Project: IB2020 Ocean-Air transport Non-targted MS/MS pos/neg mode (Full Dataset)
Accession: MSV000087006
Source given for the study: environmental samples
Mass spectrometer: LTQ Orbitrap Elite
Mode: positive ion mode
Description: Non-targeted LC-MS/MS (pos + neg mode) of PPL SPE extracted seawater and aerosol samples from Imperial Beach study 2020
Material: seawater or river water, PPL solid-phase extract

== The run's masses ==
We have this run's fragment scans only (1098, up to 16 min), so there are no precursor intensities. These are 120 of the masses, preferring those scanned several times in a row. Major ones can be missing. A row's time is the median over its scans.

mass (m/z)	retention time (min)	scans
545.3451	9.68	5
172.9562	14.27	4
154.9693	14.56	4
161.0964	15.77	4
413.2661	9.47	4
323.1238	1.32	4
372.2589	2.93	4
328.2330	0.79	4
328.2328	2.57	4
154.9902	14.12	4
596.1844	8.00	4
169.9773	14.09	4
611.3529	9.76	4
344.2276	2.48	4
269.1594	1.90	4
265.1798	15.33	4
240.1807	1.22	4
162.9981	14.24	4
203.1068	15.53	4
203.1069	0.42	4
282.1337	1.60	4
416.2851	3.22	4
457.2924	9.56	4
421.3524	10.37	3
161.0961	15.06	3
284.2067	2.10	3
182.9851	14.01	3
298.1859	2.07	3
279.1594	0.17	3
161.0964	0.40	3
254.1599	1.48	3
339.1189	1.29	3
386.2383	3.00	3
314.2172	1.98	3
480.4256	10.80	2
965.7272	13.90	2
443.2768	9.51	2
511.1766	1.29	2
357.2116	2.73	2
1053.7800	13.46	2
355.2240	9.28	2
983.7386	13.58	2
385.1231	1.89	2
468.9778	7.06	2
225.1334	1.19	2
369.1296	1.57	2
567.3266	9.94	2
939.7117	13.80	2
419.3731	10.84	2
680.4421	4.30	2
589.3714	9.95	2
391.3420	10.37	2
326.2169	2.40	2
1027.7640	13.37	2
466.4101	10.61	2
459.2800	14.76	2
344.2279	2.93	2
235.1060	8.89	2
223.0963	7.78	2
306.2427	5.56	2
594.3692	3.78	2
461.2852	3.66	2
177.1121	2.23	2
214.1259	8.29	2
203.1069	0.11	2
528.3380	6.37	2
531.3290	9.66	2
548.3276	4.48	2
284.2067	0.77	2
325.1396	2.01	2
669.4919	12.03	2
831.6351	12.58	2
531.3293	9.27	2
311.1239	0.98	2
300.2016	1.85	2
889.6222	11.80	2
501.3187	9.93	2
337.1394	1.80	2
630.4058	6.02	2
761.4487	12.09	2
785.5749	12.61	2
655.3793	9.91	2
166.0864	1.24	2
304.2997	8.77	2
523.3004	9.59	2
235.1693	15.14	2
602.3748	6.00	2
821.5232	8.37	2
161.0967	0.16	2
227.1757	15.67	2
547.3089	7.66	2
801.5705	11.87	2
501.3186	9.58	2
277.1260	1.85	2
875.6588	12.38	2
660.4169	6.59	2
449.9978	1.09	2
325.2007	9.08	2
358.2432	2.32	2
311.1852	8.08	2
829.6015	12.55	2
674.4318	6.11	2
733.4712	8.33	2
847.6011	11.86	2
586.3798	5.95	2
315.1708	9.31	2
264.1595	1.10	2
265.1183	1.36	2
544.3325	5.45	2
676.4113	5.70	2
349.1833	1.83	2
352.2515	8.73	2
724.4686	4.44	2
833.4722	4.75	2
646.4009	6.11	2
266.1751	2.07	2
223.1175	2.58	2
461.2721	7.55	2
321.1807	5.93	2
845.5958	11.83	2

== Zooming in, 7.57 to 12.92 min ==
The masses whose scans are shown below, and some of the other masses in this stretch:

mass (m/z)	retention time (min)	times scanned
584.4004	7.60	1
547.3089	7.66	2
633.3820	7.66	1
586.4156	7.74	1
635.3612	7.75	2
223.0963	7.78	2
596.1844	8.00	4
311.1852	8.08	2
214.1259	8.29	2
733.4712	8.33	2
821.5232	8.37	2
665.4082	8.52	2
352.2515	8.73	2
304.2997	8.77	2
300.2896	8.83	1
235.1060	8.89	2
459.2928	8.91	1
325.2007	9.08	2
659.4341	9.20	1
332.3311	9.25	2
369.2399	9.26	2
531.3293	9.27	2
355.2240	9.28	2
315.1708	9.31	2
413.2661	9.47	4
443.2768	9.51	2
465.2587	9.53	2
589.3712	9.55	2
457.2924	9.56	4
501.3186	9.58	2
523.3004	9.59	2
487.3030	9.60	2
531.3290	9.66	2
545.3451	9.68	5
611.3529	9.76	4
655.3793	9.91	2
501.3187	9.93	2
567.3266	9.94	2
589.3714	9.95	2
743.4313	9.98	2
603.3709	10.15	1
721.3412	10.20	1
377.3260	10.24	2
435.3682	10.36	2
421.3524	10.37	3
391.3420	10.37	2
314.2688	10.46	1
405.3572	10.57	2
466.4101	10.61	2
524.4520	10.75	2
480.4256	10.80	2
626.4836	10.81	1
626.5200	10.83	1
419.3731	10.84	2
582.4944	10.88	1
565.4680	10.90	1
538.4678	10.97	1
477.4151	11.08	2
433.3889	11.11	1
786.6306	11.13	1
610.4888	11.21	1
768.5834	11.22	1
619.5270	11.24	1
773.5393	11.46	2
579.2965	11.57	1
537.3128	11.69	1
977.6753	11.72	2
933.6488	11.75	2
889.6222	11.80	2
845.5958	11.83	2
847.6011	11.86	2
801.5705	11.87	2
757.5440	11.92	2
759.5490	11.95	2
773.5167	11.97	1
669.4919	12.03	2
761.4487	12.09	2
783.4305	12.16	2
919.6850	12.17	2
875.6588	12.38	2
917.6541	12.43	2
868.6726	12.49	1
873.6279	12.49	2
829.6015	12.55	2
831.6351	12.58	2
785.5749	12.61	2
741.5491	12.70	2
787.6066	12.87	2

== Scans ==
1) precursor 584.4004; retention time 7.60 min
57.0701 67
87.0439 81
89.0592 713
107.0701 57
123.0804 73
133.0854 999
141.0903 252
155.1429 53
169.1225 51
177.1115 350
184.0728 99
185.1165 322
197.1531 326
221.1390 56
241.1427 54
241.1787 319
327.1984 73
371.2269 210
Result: Ion C28H58NO11+, likely [M+NH4]+ of C28H54O11; structure open.
Peaks: 57.0701 C4H9+; 87.0439 C4H7O2+; 89.0592 C4H9O2+; 107.0701 C4H11O3+; 123.0804 C8H11O+; 141.0903 C8H13O2+; 155.1429 C10H19O+; 169.1225 C10H17O2+; 177.1115 C8H17O4+; 185.1165 C10H17O3+; 197.1531 C12H21O2+; 241.1427 C13H21O4+; 241.1787 C14H25O3+; 371.2269 C16H35O9+

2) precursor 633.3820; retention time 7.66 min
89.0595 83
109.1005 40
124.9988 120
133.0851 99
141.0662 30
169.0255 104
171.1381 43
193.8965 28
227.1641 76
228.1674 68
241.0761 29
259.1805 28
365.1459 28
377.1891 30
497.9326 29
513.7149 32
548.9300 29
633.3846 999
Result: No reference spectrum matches. Formula: undetermined. Small ions: 109.1005 C8H13+, 89.0595 C4H9O2+. Often a marker: 89.0595 (polyethylene glycol unit); isomers are possible.

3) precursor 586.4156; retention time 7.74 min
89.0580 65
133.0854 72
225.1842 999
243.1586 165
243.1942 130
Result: Ion C28H60NO11+, likely [M+NH4]+ of C28H56O11; structure open. Class: Fatty Acyls.
Peaks: 225.1842 C14H25O2+; 243.1586 C13H23O4+; 243.1942 C14H27O3+

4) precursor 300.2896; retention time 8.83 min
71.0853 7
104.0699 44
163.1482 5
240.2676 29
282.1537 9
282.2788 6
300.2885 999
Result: Ion C18H38NO2+, likely [M+H]+ of C18H37NO2; structure open.
Peaks: 71.0853 C5H11+; 104.0699 C4H10NO2+ (loss of C14H28); 163.1482 C12H19+; 240.2676 C16H34N+ (loss of C2H4O2); 282.2788 C18H36NO+ (loss of H2O); 300.2885 C18H38NO2+ (precursor)
Ranked candidates for C18H37NO2 [M+H]+: methyl 2-(tetradecylamino)propanoate, CCCCCCCCCCCCCCNC(C)C(=O)OC: 11%; none of these: 89%

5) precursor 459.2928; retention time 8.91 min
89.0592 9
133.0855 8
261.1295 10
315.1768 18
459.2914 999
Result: The ion is C22H44NaO8+.
Peaks: 89.0592 C4H9O2+; 261.1295 C10H22NaO6+ (loss of C12H22O2); 315.1768 C14H28NaO6+ (loss of C8H16O2); 459.2914 C22H44NaO8+ (precursor)
Ranked candidates for C22H44O8 [M+Na]+: CCCCCCCCCCOCCOCCOCCOCCOCCOCC(=O)O: 28%; CCCCCCCCCC(=O)OCCOCCOCCOCCOCCOCCO: 4%; none of these: 68%

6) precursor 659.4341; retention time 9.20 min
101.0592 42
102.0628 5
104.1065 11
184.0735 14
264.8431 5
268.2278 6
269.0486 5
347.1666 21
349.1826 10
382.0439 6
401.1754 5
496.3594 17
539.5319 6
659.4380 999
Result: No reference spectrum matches. Formula: undetermined. Small ions: 104.1065 C5H14NO+, 101.0592 C5H9O2+. Often a marker: 104.1065 (choline); isomers are possible.

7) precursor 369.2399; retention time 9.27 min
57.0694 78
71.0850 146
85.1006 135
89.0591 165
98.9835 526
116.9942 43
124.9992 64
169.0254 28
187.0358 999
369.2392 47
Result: Ion C17H38O6P+, likely [M+H]+ of C17H37O6P; structure open. Class: Organic phosphoric acids and derivatives.
Peaks: 57.0694 C4H9+; 71.0850 C5H11+; 85.1006 C6H13+; 89.0591 C4H9O2+; 98.9835 H4O4P+; 124.9992 C2H6O4P+; 187.0358 C4H12O6P+ (loss of C13H26); 369.2392 C17H38O6P+ (precursor)
Ranked candidates for C17H37O6P [M+H]+: 2-(2-tridecoxyethoxy)ethyl dihydrogen phosphate, CCCCCCCCCCCCCOCCOCCOP(=O)(O)O: 23%; 2-[2-(11-methyldodecoxy)ethoxy]ethyl dihydrogen phosphate, CC(C)CCCCCCCCCCOCCOCCOP(=O)(O)O: 13%; none of these: 64%

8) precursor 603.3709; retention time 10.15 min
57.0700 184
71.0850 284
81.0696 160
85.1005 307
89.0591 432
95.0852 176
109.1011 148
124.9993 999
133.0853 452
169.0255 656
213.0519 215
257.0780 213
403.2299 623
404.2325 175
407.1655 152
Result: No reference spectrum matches. Formula: undetermined. Small ions: 109.1011 C8H13+, 95.0852 C7H11+, 89.0591 C4H9O2+, 85.1005 C6H13+, 81.0696 C6H9+, 71.0850 C5H11+, 57.0700 C4H9+. Often a marker: 89.0591 (polyethylene glycol unit); isomers are possible.

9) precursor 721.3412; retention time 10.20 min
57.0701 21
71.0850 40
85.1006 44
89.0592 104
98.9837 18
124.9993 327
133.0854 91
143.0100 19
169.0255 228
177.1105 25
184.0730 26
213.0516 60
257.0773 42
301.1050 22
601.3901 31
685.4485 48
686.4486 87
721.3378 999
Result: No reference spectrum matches. Formula: undetermined. Small ions: 89.0592 C4H9O2+, 85.1006 C6H13+, 71.0850 C5H11+, 57.0701 C4H9+. Often a marker: 89.0592 (polyethylene glycol unit); isomers are possible.

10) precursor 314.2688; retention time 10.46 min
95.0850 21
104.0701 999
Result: The ion is C18H36NO3+. Class: Carboxylic acids and derivatives.
Peaks: 104.0701 C4H10NO2+

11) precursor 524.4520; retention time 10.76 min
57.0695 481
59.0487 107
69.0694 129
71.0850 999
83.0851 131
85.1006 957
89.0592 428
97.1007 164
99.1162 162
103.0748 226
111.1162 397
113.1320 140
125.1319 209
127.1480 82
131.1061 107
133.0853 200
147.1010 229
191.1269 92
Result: Ion C28H62NO7+, likely [M+NH4]+ of C28H58O7; structure open. Class: Organooxygen compounds.
Peaks: 57.0695 C4H9+; 59.0487 C3H7O+; 69.0694 C5H9+; 71.0850 C5H11+; 83.0851 C6H11+; 85.1006 C6H13+; 97.1007 C7H13+; 99.1162 C7H15+; 103.0748 C5H11O2+; 111.1162 C8H15+; 113.1320 C8H17+; 125.1319 C9H17+; 127.1480 C9H19+; 131.1061 C7H15O2+; 147.1010 C7H15O3+; 191.1269 C9H19O4+
Ranked candidates for C28H58O7 [M+NH4]+: CCCCCCCCCCCCCOCC(C)OCC(C)OCC(C)OCCOCCOCCO: 21%; none of these: 79%

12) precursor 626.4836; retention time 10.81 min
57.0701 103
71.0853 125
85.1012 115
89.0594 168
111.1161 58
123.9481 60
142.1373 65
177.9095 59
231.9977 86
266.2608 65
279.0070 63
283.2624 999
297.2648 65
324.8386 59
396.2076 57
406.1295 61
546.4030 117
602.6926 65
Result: Ion formula probably C32H68NO10+.
Peaks: 57.0701 C4H9+; 71.0853 C5H11+; 85.1012 C6H13+; 89.0594 C4H9O2+; 111.1161 C8H15+; 283.2624 C18H35O2+

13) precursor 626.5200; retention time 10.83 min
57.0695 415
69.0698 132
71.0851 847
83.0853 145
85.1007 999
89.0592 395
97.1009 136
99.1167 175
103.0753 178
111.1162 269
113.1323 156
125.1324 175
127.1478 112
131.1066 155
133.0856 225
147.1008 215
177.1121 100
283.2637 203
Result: Ion C33H72NO9+, likely [M+NH4]+ of C33H68O9; structure open. Class: Organooxygen compounds.
Peaks: 57.0695 C4H9+; 69.0698 C5H9+; 71.0851 C5H11+; 83.0853 C6H11+; 85.1007 C6H13+; 97.1009 C7H13+; 99.1167 C7H15+; 103.0753 C5H11O2+; 111.1162 C8H15+; 113.1323 C8H17+; 125.1324 C9H17+; 127.1478 C9H19+; 131.1066 C7H15O2+; 147.1008 C7H15O3+
Ranked candidates for C33H68O9 [M+NH4]+: CCCCCCCCCCCCCOCC(C)OCC(C)OCC(C)OCC(C)OCCOCCOCCOCCO: 22%; CCCCCCCCCCCCCCOCC(C)OCC(C)OCC(C)OCCOCCOCCOCCOCCO: 7%; CCCCCCCCCCCCOCC(C)OCC(C)OCC(C)OCC(C)OCC(C)OCCOCCOCCO: 4%; none of these: 67%

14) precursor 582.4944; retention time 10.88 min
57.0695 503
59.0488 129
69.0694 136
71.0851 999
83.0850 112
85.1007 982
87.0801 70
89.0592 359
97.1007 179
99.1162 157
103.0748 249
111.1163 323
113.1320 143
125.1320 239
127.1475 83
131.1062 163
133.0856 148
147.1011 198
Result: Ion C31H68NO8+, likely [M+NH4]+ of C31H64O8; structure open. Class: Organooxygen compounds.
Peaks: 57.0695 C4H9+; 59.0488 C3H7O+; 69.0694 C5H9+; 71.0851 C5H11+; 83.0850 C6H11+; 85.1007 C6H13+; 87.0801 C5H11O+; 97.1007 C7H13+; 99.1162 C7H15+; 103.0748 C5H11O2+; 111.1163 C8H15+; 113.1320 C8H17+; 125.1320 C9H17+; 127.1475 C9H19+; 131.1062 C7H15O2+; 147.1011 C7H15O3+
Ranked candidates for C31H64O8 [M+NH4]+: CCCCCCCCCCCCCOCC(C)OCC(C)OCC(C)OCC(C)OCCOCCOCCO: 11%; CCCCCCCCCCCCCOCCOCC(C)OCC(C)OCC(C)OCC(C)OCCOCCO (in silico): 9%; none of these: 80%

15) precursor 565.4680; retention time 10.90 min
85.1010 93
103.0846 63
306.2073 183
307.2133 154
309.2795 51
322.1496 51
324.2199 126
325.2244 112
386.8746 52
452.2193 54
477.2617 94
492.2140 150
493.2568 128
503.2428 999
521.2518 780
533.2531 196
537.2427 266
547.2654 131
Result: The ion is C31H65O8+. A better scan would help confirm this.

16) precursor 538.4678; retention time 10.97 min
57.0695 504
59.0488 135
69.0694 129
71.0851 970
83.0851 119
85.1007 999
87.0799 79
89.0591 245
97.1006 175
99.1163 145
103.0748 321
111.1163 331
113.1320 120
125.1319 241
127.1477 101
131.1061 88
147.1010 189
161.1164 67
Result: Ion C29H64NO7+, likely [M+NH4]+ of C29H60O7; structure open. Class: Organooxygen compounds.
Peaks: 57.0695 C4H9+; 59.0488 C3H7O+; 69.0694 C5H9+; 71.0851 C5H11+; 83.0851 C6H11+; 85.1007 C6H13+; 87.0799 C5H11O+; 97.1006 C7H13+; 99.1163 C7H15+; 103.0748 C5H11O2+; 111.1163 C8H15+; 113.1320 C8H17+; 125.1319 C9H17+; 127.1477 C9H19+; 131.1061 C7H15O2+; 147.1010 C7H15O3+; 161.1164 C8H17O3+
Ranked candidates for C29H60O7 [M+NH4]+: CCCCCCCCCCCCCOCC(C)OCC(C)OCC(C)OCC(C)OCCOCCO: 25%; CCCCCCCCCCCCCCOCC(C)OCC(C)OCC(C)OCCOCCOCCO: 4%; CCCCCCCCCCCCCCCOCC(C)OCC(C)OCCOCCOCCOCCO: 3%; none of these: 68%

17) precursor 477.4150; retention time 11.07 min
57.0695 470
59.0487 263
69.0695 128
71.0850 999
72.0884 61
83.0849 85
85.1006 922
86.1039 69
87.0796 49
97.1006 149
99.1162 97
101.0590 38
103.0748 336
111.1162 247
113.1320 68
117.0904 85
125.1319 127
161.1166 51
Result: Ion formula probably C27H57O6+.
Peaks: 57.0695 C4H9+; 59.0487 C3H7O+; 69.0695 C5H9+; 71.0850 C5H11+; 83.0849 C6H11+; 85.1006 C6H13+; 87.0796 C5H11O+; 97.1006 C7H13+; 99.1162 C7H15+; 103.0748 C5H11O2+; 111.1162 C8H15+; 113.1320 C8H17+; 117.0904 C6H13O2+; 125.1319 C9H17+; 161.1166 C8H17O3+
Ranked candidates for C27H56O6 [M+H]+: CCCCCCCCCCCCCCOCC(C)OCC(C)OCC(C)OCCOCCO: 6%; CCCCCCCCCCCCOCC(C)OCC(C)OCC(C)OCC(C)OCC(C)O (in silico): 5%; CCCCCCCCCCCCCOCC(C)OCC(C)OCC(C)OCC(C)OCCO (in silico): 4%; none of these: 85%

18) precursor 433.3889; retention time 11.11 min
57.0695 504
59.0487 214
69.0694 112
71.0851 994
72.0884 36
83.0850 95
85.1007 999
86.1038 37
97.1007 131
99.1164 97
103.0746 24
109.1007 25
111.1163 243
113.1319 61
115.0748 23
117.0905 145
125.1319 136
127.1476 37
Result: Ion C25H53O5+, likely [M+H]+ of C25H52O5; structure open. Class: Organooxygen compounds.
Peaks: 57.0695 C4H9+; 59.0487 C3H7O+; 69.0694 C5H9+; 71.0851 C5H11+; 83.0850 C6H11+; 85.1007 C6H13+; 97.1007 C7H13+; 99.1164 C7H15+; 111.1163 C8H15+; 113.1319 C8H17+; 117.0905 C6H13O2+; 125.1319 C9H17+
Ranked candidates for C25H52O5 [M+H]+: CCCCCCCCCCCCCOCC(C)OCC(C)OCC(C)OCC(C)O (in silico): 16%; none of these: 84%

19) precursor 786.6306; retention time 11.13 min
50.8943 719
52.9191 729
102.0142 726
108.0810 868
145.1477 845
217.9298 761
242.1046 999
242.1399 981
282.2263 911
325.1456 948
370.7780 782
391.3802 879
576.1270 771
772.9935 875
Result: The ion is C41H88NO12+. A better scan would help confirm this.

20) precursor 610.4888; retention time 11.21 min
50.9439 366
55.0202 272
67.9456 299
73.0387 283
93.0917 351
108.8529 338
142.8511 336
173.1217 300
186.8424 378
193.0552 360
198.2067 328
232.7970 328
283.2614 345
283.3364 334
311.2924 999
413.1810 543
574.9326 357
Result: Ion formula probably C32H68NO9+. A better scan would help confirm this.

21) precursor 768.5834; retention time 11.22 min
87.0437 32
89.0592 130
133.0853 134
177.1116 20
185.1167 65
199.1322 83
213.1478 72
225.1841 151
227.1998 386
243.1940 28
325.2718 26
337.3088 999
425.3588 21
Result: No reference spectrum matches. Formula: undetermined. Small ions: 89.0592 C4H9O2+.

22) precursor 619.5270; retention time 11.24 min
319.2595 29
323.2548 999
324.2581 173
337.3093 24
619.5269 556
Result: Ion formula probably C37H72NaO5+.
Peaks: 323.2548 C18H36NaO3+; 619.5269 C37H72NaO5+ (precursor)

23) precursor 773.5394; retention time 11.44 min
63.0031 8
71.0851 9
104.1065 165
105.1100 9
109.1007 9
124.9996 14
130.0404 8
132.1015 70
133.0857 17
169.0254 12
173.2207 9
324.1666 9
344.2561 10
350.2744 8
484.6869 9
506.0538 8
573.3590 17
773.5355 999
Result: Ion formula probably C40H78NaO12+. This ion alone may not settle the call.

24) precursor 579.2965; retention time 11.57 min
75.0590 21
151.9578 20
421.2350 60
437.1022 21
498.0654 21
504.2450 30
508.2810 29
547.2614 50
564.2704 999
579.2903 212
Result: Ion formula probably C35H39N4O4+. A better scan would help confirm this.
Peaks: 421.2350 C27H33O4+ (loss of C8H6N4); 564.2704 C34H36N4O4+•; 579.2903 C35H39N4O4+ (precursor)
Ranked candidates for C35H38N4O4 [M+H]+: CCC1=C(C)C2=NC1=CC1=C(C)C3=C(O)CC(=C4NC(=C(C)C5=NC(=C2)C(C(C)=O)=C5C)C(C)C4CCC(=O)OC)C3=N1: 9%; CCC(O)=C1C2=NC(=C1C)C=C1NC(=C3CC(=O)C4=C(C)C(=CC5=NC(=C2)C(C)=C5CC)N=C34)C(CCC(=O)OC)C1C: 6%; none of these: 85%

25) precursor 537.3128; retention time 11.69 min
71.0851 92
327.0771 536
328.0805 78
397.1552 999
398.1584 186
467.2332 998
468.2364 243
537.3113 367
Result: [M+H]+ of C33H45O4P; a weak lead is tris[4-(2-methylbutan-2-yl)phenyl] phosphate, CCC(C)(C)c1ccc(OP(=O)(Oc2ccc(C(C)(C)CC)cc2)Oc2ccc(C(C)(C)CC)cc2)cc1 or something close to it.
Peaks: 71.0851 C5H11+; 327.0771 C18H16O4P+; 397.1552 C23H26O4P+ (loss of C10H20); 467.2332 C28H36O4P+ (loss of C5H10); 537.3113 C33H46O4P+ (precursor)
Ranked candidates for C33H45O4P [M+H]+: tris[4-(2-methylbutan-2-yl)phenyl] phosphate, CCC(C)(C)c1ccc(OP(=O)(Oc2ccc(C(C)(C)CC)cc2)Oc2ccc(C(C)(C)CC)cc2)cc1: 42%; tris[2-(2-methylbutan-2-yl)phenyl] phosphate, CCC(C)(C)c1ccccc1OP(=O)(Oc1ccccc1C(C)(C)CC)Oc1ccccc1C(C)(C)CC: 10%; none of these: 48%

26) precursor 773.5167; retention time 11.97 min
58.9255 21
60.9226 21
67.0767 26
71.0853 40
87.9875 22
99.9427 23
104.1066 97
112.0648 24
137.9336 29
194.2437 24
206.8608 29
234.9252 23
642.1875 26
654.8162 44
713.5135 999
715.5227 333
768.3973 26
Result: Ion formula probably C40H78KO11+. This ion alone may not settle the call.

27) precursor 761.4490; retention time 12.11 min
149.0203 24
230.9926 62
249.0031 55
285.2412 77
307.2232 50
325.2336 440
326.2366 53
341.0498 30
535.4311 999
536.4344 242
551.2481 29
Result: Tentatively the lipid SQDG 28:0 (C37H70O12S, [M+Na]+).
Peaks: 230.9926 C6H8NaO6S+; 285.2412 C17H33O3+; 307.2232 C17H32NaO3+; 325.2336 C17H34NaO4+

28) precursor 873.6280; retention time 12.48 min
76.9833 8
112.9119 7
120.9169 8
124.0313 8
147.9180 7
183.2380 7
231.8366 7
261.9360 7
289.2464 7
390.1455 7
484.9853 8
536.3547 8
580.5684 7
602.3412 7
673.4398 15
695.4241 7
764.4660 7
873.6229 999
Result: The ion is C46H90NaO13+. This ion alone may not settle the call.

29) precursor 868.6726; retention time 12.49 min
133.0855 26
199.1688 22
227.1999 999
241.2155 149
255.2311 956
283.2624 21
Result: Ion C46H94NO13+, likely [M+NH4]+ of C46H90O13; structure open. Class: Glycerolipids.
Peaks: 227.1999 C14H27O2+; 241.2155 C15H29O2+; 255.2311 C16H31O2+
Ranked candidates for C46H90O13 [M+NH4]+: CCCCCCCCCCCCCC(=O)OCCOCCOCCOCCOCCOCCOCCOCCOCCOCCOC(=O)CCCCCCCCCCC (in silico): 22%; none of these: 78%

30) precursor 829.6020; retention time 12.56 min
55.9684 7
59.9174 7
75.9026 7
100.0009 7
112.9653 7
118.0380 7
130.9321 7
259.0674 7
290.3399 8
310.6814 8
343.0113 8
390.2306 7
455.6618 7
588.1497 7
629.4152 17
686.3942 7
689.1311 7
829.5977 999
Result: The ion is C44H86NaO12+. This ion alone may not settle the call.

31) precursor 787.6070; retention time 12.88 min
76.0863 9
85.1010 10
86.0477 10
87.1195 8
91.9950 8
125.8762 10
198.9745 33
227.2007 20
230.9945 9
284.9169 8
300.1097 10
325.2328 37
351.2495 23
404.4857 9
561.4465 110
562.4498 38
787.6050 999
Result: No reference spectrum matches. Formula: undetermined. Small ions: 85.1010 C6H13+, 76.0863 C2H10N3+.

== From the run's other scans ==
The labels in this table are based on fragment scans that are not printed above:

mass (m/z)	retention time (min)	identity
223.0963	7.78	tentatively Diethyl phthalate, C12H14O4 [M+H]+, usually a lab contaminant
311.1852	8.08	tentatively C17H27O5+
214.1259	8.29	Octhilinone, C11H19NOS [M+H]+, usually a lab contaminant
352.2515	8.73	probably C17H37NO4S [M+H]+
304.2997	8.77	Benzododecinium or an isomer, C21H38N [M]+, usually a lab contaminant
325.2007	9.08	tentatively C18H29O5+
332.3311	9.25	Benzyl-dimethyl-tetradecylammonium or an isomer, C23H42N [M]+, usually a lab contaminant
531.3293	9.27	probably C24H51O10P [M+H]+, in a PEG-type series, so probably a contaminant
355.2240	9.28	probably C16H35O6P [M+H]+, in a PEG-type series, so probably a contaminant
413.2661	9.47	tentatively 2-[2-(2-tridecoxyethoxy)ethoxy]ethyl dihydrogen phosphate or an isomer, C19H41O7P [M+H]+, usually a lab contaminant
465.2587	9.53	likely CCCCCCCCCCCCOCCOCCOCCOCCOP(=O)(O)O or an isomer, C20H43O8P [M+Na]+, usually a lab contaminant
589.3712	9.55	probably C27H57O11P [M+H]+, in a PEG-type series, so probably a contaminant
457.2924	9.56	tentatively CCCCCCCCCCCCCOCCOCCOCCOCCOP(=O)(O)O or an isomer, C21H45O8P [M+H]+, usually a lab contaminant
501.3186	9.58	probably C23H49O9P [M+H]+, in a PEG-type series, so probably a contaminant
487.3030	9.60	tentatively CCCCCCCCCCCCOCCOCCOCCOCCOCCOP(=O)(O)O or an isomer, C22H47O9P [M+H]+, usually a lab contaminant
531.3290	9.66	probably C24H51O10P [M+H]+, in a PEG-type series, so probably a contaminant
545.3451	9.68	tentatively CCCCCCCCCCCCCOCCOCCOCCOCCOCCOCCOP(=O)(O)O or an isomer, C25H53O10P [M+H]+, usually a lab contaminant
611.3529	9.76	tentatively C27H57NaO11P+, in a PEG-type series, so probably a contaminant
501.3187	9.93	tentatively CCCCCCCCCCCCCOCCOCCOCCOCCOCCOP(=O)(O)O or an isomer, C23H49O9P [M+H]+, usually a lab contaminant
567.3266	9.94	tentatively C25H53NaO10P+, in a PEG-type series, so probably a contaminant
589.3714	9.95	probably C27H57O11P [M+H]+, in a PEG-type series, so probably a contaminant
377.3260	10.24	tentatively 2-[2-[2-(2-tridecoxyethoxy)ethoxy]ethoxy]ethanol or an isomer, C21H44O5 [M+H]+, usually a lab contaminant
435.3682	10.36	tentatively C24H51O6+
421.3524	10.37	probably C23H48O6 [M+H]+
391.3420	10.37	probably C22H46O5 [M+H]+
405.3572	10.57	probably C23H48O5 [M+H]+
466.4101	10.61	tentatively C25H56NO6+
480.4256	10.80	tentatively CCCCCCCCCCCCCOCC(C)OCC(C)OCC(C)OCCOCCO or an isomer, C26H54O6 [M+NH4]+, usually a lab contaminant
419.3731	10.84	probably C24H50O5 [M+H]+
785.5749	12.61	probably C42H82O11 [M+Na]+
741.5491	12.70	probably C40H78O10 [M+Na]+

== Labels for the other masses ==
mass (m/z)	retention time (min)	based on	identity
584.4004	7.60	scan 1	probably C28H54O11 [M+NH4]+
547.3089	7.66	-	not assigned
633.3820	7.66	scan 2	not assigned
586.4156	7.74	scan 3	probably C28H56O11 [M+NH4]+
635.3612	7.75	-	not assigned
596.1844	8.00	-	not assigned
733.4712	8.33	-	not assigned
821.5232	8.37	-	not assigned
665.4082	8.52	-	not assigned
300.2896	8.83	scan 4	probably C18H37NO2 [M+H]+
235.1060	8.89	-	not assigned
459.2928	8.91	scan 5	C22H44NaO8+
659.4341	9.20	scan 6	not assigned
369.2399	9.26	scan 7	probably C17H37O6P [M+H]+, in a PEG-type series, so probably a contaminant
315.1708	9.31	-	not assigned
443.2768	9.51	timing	probably [M+H]+ of the molecule that gives 465.2587 (likely CCCCCCCCCCCCOCCOCCOCCOCCOP(=O)(O)O or an isomer), usually a lab contaminant
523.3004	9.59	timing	probably [M+Na]+ of the molecule that gives 501.3186 (C23H49O9P), in a PEG-type series, so probably a contaminant
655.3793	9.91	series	likely a PEG-type polymer or detergent, in a series with steps of C2H4O
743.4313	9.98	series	likely a PEG-type polymer or detergent, in a series with steps of C2H4O
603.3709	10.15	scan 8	not assigned
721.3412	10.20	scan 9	not assigned
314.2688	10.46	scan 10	C18H36NO3+
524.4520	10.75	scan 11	probably C28H58O7 [M+NH4]+, in a PEG-type series, so probably a contaminant
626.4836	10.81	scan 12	tentatively C32H68NO10+
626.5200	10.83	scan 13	probably C33H68O9 [M+NH4]+
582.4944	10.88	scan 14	probably C31H64O8 [M+NH4]+
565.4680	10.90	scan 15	probably C31H65O8+
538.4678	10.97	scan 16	probably C29H60O7 [M+NH4]+
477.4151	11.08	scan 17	tentatively C27H57O6+
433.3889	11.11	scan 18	probably C25H52O5 [M+H]+
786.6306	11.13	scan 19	probably C41H88NO12+
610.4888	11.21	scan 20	tentatively C32H68NO9+
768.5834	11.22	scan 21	not assigned
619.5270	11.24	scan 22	tentatively C37H72NaO5+
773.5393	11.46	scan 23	tentatively C40H78NaO12+
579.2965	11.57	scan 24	tentatively C35H39N4O4+
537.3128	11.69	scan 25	tentatively tris[4-(2-methylbutan-2-yl)phenyl] phosphate or an isomer, C33H45O4P [M+H]+, usually a lab contaminant
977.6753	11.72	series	likely a PEG-type polymer or detergent, in a series with steps of C2H4O
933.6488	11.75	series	likely a PEG-type polymer or detergent, in a series with steps of C2H4O
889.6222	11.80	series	likely a PEG-type polymer or detergent, in a series with steps of C2H4O
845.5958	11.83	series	likely a PEG-type polymer or detergent, in a series with steps of C2H4O
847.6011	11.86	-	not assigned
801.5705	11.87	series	likely a PEG-type polymer or detergent, in a series with steps of C2H4O
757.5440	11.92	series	likely a PEG-type polymer or detergent, in a series with steps of C2H4O
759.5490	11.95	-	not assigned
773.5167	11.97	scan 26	tentatively C40H78KO11+
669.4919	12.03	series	likely a PEG-type polymer or detergent, in a series with steps of C2H4O
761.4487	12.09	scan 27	tentatively SQDG 28:0, C37H70O12S [M+Na]+
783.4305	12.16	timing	probably [M+2Na-H]+ of the molecule that gives 761.4487 (tentatively SQDG 28:0)
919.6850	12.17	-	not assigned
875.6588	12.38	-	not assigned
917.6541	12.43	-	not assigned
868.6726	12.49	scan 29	probably C46H90O13 [M+NH4]+
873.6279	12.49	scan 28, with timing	probably [M+Na]+ of the molecule that gives 868.6726 (C46H90O13)
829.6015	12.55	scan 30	probably C44H86NaO12+
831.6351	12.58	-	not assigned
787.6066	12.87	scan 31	not assigned

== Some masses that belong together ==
- At 9.53 min, 2 masses probably come from one molecule, likely CCCCCCCCCCCCOCCOCCOCCOCCOP(=O)(O)O or an isomer (C20H43O8P), usually a lab contaminant: 465.2587 [M+Na]+ and 443.2768 [M+H]+.
- At 9.58 min, 2 masses probably come from one molecule, C23H49O9P, in a PEG-type series, so probably a contaminant: 501.3186 [M+H]+ and 523.3004 [M+Na]+.
- At 12.09 min, 2 masses probably come from one molecule, tentatively SQDG 28:0 (C37H70O12S): 761.4487 [M+Na]+ and 783.4305 [M+2Na-H]+.
- At 12.49 min, 2 masses probably come from one molecule, C46H90O13: 868.6726 [M+NH4]+ and 873.6279 [M+Na]+.